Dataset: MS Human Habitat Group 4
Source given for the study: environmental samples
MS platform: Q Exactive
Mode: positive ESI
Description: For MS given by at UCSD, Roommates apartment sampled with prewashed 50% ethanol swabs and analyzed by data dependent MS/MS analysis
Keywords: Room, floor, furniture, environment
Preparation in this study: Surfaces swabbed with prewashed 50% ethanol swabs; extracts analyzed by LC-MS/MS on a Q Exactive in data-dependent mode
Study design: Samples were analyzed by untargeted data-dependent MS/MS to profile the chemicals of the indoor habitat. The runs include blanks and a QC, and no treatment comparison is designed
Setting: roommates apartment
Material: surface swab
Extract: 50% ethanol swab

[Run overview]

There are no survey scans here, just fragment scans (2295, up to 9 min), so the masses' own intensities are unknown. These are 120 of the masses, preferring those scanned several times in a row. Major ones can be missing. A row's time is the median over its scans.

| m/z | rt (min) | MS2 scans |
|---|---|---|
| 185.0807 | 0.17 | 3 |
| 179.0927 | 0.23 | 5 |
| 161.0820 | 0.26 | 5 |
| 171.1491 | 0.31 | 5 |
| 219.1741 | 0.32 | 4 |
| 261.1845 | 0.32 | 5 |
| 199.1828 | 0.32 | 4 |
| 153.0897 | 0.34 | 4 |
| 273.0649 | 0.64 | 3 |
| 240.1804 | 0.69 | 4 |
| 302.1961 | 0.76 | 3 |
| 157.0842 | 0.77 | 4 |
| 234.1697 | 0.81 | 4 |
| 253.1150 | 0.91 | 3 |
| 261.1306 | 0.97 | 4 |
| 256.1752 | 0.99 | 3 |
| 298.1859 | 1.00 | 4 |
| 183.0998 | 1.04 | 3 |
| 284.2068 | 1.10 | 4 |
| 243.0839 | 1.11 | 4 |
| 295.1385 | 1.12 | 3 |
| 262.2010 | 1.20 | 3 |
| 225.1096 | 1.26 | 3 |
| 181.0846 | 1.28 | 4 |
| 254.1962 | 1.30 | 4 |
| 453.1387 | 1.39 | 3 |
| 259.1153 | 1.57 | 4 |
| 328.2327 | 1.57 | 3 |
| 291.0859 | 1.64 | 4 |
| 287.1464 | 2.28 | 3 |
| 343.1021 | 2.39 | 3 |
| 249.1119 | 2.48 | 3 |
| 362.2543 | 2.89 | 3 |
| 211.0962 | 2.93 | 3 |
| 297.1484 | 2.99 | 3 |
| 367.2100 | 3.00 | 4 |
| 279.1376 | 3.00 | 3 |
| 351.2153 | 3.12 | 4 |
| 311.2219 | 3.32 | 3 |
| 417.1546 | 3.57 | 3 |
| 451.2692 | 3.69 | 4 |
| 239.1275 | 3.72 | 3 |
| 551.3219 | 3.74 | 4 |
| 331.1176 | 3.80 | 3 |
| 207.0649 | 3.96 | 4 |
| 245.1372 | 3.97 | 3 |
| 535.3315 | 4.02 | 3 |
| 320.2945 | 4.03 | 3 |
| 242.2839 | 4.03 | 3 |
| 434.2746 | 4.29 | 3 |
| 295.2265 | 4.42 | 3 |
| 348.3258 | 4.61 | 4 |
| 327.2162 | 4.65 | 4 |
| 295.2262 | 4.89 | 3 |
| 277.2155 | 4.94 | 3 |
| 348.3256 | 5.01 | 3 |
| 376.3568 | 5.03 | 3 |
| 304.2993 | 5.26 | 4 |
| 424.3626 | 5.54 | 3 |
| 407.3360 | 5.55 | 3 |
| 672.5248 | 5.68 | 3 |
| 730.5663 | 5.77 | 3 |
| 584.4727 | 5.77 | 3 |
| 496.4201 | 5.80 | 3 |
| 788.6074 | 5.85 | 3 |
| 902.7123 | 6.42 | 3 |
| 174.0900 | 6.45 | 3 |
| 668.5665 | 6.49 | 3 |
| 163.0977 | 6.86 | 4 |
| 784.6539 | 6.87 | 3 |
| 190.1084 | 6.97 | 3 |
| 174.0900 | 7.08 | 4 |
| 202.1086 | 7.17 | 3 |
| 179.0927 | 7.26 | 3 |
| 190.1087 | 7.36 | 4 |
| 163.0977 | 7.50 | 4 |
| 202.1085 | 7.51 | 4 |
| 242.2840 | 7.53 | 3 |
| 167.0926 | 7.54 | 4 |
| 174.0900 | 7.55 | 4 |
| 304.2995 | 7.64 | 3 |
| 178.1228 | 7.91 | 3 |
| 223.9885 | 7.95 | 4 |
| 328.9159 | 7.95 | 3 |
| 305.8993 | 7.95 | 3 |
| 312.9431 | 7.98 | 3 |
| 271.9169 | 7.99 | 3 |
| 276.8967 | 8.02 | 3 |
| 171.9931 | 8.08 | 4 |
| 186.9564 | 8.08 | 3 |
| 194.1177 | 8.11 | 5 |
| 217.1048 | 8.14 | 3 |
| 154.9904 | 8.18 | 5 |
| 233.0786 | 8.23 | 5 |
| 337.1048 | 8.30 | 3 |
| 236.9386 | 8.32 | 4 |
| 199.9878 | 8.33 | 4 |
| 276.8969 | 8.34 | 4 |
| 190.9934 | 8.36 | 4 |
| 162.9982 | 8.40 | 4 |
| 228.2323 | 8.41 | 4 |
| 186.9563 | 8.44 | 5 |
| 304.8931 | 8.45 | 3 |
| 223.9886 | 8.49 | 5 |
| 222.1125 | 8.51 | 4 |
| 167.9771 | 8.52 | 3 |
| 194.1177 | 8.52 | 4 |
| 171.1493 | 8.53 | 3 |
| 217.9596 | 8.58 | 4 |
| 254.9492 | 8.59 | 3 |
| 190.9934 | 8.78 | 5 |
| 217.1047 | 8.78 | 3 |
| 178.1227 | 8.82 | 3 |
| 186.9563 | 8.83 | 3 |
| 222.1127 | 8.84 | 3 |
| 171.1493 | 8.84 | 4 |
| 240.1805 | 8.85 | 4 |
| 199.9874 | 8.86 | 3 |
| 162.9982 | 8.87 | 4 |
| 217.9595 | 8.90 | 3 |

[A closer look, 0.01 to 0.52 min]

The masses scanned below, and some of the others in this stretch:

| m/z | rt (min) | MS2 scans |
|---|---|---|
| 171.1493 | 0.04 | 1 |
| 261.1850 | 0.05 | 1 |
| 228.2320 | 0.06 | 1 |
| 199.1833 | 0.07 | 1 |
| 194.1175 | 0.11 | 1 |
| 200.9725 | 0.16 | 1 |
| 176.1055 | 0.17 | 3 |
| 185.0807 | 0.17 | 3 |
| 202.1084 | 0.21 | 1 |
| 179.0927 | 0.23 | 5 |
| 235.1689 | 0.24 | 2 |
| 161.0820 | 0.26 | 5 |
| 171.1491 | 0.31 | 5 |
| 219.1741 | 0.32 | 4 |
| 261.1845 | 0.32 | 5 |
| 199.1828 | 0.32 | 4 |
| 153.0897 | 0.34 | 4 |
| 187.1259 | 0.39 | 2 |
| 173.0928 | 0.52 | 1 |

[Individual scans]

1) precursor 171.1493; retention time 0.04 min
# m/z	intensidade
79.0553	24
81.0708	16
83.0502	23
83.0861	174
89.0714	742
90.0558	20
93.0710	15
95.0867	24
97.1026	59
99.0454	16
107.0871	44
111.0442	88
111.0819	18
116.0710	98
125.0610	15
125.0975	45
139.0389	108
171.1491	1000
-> Ion C9H19N2O+, likely [M+H]+ of C9H18N2O; structure open.
Peak assignments: 171.1491 C9H19N2O+ precursor; 89.0714 C3H9N2O+; 83.0861 C6H11+
Ranked candidates for C9H18N2O [M+H]+: 3-Cyclohexyl-1,1-dimethylurea, CN(C)C(=O)NC1CCCCC1, p=25%; 1-Cyclohexyl-3-ethylurea, CCNC(=O)NC1CCCCC1, p=5%; not listed, p=70%

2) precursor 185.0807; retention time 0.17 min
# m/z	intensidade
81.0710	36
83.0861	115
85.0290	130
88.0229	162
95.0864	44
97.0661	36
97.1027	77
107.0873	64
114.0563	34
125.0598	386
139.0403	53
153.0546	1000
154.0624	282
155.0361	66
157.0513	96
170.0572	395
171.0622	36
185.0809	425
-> Level 3: C9H12O4 | [M+H]+ | 3,4,5-Trimethoxyphenol or isomer | COc1cc(O)cc(OC)c1OC.
Peak assignments: 185.0809 C9H13O4+ precursor; 170.0572 C8H10O4+•; 154.0624 C8H10O3+•; 153.0546 C8H9O3+; 125.0598 C7H9O2+

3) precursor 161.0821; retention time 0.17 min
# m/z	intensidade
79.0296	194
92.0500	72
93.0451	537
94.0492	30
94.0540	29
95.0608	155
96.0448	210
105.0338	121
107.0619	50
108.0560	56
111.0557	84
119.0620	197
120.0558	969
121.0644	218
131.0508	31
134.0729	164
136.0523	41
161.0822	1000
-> Ion formula C8H9N4+; adduct and structure open.
Peak assignments: 161.0822 C8H9N4+ precursor; 121.0644 C6H7N3+•; 120.0558 C6H6N3+; 108.0560 C5H6N3+; 95.0608 C5H7N2+; 93.0451 C5H5N2+; 92.0500 C6H6N+; 79.0296 C4H3N2+

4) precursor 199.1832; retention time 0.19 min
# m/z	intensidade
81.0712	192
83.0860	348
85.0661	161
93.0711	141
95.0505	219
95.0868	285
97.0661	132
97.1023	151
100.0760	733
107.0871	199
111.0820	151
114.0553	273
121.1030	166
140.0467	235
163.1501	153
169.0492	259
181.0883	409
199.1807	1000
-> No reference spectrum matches. No formula scored well.

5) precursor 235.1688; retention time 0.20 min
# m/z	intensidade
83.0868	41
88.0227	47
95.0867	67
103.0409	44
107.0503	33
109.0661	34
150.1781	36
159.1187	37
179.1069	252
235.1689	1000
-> Ion formula C15H23O2+; adduct and structure open.

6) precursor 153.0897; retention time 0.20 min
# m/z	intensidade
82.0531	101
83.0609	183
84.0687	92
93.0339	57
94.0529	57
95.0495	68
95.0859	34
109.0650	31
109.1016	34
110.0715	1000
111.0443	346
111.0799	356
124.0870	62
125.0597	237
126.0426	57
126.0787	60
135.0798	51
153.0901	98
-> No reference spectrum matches. No formula scored well. Mass differences fit C2H4 to 125.0597, C2H2O to 111.0799. Fragments with one fitting formula: 111.0443 C6H7O2+, 95.0495 C6H7O+, 93.0339 C6H5O+, 83.0609 C4H7N2+.

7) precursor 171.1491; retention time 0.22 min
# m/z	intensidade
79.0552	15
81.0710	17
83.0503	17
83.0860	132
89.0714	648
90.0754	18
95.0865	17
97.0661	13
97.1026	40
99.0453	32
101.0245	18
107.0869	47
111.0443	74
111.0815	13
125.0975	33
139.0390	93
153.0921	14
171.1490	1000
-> Ion C9H19N2O+, likely [M+H]+ of C9H18N2O; structure open.
Peak assignments: 171.1490 C9H19N2O+ precursor; 89.0714 C3H9N2O+; 83.0860 C6H11+
Ranked candidates for C9H18N2O [M+H]+: 3-Cyclohexyl-1,1-dimethylurea, CN(C)C(=O)NC1CCCCC1, p=25%; 1-Cyclohexyl-3-ethylurea, CCNC(=O)NC1CCCCC1, p=5%; not listed, p=70%

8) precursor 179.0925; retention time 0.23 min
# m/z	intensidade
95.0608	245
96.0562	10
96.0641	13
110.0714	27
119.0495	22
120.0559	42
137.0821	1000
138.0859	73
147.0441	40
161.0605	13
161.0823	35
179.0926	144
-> Ion formula C8H11N4O+; adduct and structure open.
Peak assignments: 179.0926 C8H11N4O+ precursor; 137.0821 C6H9N4+; 120.0559 C6H6N3+; 95.0608 C5H7N2+

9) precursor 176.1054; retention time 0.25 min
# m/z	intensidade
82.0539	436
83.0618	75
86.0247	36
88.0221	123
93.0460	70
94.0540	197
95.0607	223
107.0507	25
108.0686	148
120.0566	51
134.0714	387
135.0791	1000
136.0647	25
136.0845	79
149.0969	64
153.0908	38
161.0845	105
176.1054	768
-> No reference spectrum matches. No formula scored well. Fragments with one fitting formula: 134.0714 C7H8N3+.

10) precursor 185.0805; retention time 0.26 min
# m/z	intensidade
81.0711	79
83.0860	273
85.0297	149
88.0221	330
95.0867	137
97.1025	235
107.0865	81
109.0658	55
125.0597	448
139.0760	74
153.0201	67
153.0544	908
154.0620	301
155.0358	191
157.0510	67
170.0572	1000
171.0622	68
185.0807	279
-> Ion C9H13O4+, likely [M+H]+ of C9H12O4; structure open. Likely class: Phenols.
Peak assignments: 185.0807 C9H13O4+ precursor; 170.0572 C8H10O4+•; 154.0620 C8H10O3+•; 153.0544 C8H9O3+; 139.0760 C8H11O2+; 125.0597 C7H9O2+; 109.0658 C7H9O+; 107.0865 C8H11+; 83.0860 C6H11+

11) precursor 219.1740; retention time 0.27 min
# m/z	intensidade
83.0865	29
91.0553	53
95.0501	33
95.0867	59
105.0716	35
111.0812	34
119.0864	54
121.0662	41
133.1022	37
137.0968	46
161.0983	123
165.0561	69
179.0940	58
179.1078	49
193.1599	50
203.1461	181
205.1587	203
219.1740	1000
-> Tentative composition C15H23O+.

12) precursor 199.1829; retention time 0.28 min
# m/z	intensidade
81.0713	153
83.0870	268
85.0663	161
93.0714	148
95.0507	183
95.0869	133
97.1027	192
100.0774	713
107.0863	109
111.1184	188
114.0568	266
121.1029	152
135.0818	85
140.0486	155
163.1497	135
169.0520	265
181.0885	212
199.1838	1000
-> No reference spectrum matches. No formula scored well.

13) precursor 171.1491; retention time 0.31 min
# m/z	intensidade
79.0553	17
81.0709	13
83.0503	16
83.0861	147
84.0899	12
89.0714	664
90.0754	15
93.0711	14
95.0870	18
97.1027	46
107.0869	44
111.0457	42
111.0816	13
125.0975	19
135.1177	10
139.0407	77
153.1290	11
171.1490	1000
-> Ion C9H19N2O+, likely [M+H]+ of C9H18N2O; structure open.
Peak assignments: 171.1490 C9H19N2O+ precursor; 89.0714 C3H9N2O+; 83.0861 C6H11+
Ranked candidates for C9H18N2O [M+H]+: 3-Cyclohexyl-1,1-dimethylurea, CN(C)C(=O)NC1CCCCC1, p=25%; 1-Cyclohexyl-3-ethylurea, CCNC(=O)NC1CCCCC1, p=5%; not listed, p=70%

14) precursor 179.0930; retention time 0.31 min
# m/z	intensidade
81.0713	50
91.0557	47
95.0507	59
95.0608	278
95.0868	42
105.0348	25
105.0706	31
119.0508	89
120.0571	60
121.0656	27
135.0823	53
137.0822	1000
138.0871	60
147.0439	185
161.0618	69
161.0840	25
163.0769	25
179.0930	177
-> Tentative composition C8H11N4O+. This scan alone may not settle the call.
Peak assignments: 179.0930 C8H11N4O+ precursor; 137.0822 C6H9N4+; 95.0608 C5H7N2+

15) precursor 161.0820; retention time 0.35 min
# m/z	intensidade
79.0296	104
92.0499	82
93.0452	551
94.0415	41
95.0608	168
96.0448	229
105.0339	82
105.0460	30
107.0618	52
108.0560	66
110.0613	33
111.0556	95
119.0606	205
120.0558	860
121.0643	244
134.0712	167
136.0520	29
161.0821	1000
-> Ion formula C8H9N4+; adduct and structure open.
Peak assignments: 161.0821 C8H9N4+ precursor; 134.0712 C7H8N3+; 121.0643 C6H7N3+•; 120.0558 C6H6N3+; 119.0606 C7H7N2+; 108.0560 C5H6N3+; 95.0608 C5H7N2+; 93.0452 C5H5N2+; 92.0499 C6H6N+; 79.0296 C4H3N2+

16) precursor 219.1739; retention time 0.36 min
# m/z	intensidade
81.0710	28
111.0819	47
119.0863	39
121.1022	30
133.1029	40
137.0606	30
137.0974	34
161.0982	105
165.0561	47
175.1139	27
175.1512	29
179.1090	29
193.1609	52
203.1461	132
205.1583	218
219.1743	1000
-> Tentative composition C15H23O+.

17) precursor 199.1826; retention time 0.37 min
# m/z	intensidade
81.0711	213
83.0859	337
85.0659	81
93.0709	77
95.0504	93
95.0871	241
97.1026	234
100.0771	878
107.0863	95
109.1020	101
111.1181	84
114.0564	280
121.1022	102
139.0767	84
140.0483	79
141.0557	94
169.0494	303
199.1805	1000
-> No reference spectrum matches. No formula scored well. Fragments with one fitting formula: 109.1020 C8H13+, 83.0859 C6H11+.

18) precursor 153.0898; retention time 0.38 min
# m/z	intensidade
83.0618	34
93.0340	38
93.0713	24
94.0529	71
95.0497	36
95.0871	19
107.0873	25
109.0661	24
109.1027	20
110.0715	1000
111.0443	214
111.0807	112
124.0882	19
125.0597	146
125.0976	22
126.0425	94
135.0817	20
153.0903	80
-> Ion C9H13O2+, likely [M+H]+ of C9H12O2; structure open.

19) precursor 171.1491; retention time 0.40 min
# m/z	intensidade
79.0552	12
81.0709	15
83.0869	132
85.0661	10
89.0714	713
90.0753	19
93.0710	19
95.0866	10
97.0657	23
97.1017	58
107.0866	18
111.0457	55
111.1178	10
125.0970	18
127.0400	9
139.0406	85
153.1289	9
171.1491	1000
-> Ion C9H19N2O+, likely [M+H]+ of C9H18N2O; structure open.
Peak assignments: 171.1491 C9H19N2O+ precursor; 97.1017 C7H13+; 89.0714 C3H9N2O+
Ranked candidates for C9H18N2O [M+H]+: 3-Cyclohexyl-1,1-dimethylurea, CN(C)C(=O)NC1CCCCC1, p=25%; 1-Cyclohexyl-3-ethylurea, CCNC(=O)NC1CCCCC1, p=5%; not listed, p=70%

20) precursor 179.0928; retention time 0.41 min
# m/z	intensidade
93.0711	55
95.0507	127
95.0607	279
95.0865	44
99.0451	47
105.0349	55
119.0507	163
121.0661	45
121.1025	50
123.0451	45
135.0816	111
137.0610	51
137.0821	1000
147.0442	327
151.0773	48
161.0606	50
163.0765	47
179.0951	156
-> Tentative composition C8H11N4O+. This scan alone may not settle the call.
Peak assignments: 179.0951 C8H11N4O+ precursor; 137.0821 C6H9N4+; 95.0607 C5H7N2+

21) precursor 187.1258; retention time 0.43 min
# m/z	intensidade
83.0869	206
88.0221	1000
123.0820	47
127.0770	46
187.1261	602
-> Tentatively 3-cyclohexyl-1,1-dimethylthiourea, CN(C)C(=S)NC1CCCCC1 (C9H18N2S, [M+H]+).
Peak assignments: 187.1261 C9H19N2S+ precursor; 88.0221 C3H6NS+
Ranked candidates for C9H18N2S [M+H]+: 3-cyclohexyl-1,1-dimethylthiourea, CN(C)C(=S)NC1CCCCC1, p=65%; not listed, p=35%

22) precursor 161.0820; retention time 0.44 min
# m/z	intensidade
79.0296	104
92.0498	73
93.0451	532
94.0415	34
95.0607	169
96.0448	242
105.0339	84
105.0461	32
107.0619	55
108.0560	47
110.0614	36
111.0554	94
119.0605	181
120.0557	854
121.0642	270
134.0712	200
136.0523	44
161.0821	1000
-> Ion formula C8H9N4+; adduct and structure open.
Peak assignments: 161.0821 C8H9N4+ precursor; 134.0712 C7H8N3+; 121.0642 C6H7N3+•; 120.0557 C6H6N3+; 119.0605 C7H7N2+; 108.0560 C5H6N3+; 95.0607 C5H7N2+; 93.0451 C5H5N2+; 92.0498 C6H6N+; 79.0296 C4H3N2+

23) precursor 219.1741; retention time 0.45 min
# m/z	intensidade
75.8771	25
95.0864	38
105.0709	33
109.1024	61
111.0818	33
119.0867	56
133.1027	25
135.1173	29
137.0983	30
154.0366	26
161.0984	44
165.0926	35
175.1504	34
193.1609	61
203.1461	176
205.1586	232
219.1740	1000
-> Tentative composition C15H23O+.

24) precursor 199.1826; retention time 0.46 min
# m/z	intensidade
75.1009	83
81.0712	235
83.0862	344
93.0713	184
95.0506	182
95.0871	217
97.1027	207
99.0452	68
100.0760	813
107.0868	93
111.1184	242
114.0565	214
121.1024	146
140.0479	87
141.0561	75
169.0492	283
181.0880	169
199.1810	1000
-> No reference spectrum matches. No formula scored well. Fragments with one fitting formula: 100.0760 C5H10NO+, 83.0862 C6H11+.

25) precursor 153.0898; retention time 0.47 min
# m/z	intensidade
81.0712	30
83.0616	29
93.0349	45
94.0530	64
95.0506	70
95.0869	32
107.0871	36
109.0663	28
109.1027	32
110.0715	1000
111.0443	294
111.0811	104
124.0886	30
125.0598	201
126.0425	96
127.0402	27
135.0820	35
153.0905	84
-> Ion C9H13O2+, likely [M+H]+ of C9H12O2; structure open.

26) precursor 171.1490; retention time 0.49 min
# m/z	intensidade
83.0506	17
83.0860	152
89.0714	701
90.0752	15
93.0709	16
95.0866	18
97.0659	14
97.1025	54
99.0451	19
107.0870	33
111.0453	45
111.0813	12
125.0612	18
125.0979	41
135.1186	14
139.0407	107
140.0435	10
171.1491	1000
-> Ion C9H19N2O+, likely [M+H]+ of C9H18N2O; structure open.
Peak assignments: 171.1491 C9H19N2O+ precursor; 89.0714 C3H9N2O+; 83.0860 C6H11+
Ranked candidates for C9H18N2O [M+H]+: 3-Cyclohexyl-1,1-dimethylurea, CN(C)C(=O)NC1CCCCC1, p=25%; 1-Cyclohexyl-3-ethylurea, CCNC(=O)NC1CCCCC1, p=5%; not listed, p=70%

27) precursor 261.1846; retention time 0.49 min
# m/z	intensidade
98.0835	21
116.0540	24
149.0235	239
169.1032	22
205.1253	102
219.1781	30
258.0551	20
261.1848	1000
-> Tentative composition C17H25O2+. This spectrum alone may not be enough to confirm it.

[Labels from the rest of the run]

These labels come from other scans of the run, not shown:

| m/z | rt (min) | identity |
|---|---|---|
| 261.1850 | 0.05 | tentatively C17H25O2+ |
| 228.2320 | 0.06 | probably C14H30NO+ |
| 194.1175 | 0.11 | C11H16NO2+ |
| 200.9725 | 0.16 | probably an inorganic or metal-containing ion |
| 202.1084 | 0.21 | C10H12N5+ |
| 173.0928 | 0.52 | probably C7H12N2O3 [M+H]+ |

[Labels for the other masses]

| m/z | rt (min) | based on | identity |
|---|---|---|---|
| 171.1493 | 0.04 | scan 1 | probably C9H18N2O [M+H]+ |
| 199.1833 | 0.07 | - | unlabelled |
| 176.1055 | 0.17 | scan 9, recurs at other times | unlabelled (perhaps background, or a peak's tail) |
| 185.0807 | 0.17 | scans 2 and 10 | tentatively 3,4,5-Trimethoxyphenol or an isomer, C9H12O4 [M+H]+ |
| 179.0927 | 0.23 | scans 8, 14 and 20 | C8H11N4O+ |
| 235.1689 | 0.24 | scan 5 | probably C15H23O2+ |
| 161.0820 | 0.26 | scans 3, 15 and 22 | C8H9N4+ |
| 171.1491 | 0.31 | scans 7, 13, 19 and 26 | probably C9H18N2O [M+H]+ |
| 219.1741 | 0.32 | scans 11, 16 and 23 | tentatively C15H23O+ |
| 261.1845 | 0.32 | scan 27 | tentatively C17H25O2+ |
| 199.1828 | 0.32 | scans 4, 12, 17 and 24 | unlabelled |
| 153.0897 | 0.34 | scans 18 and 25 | probably C9H12O2 [M+H]+ |
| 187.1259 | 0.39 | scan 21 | tentatively 3-cyclohexyl-1,1-dimethylthiourea, C9H18N2S [M+H]+ |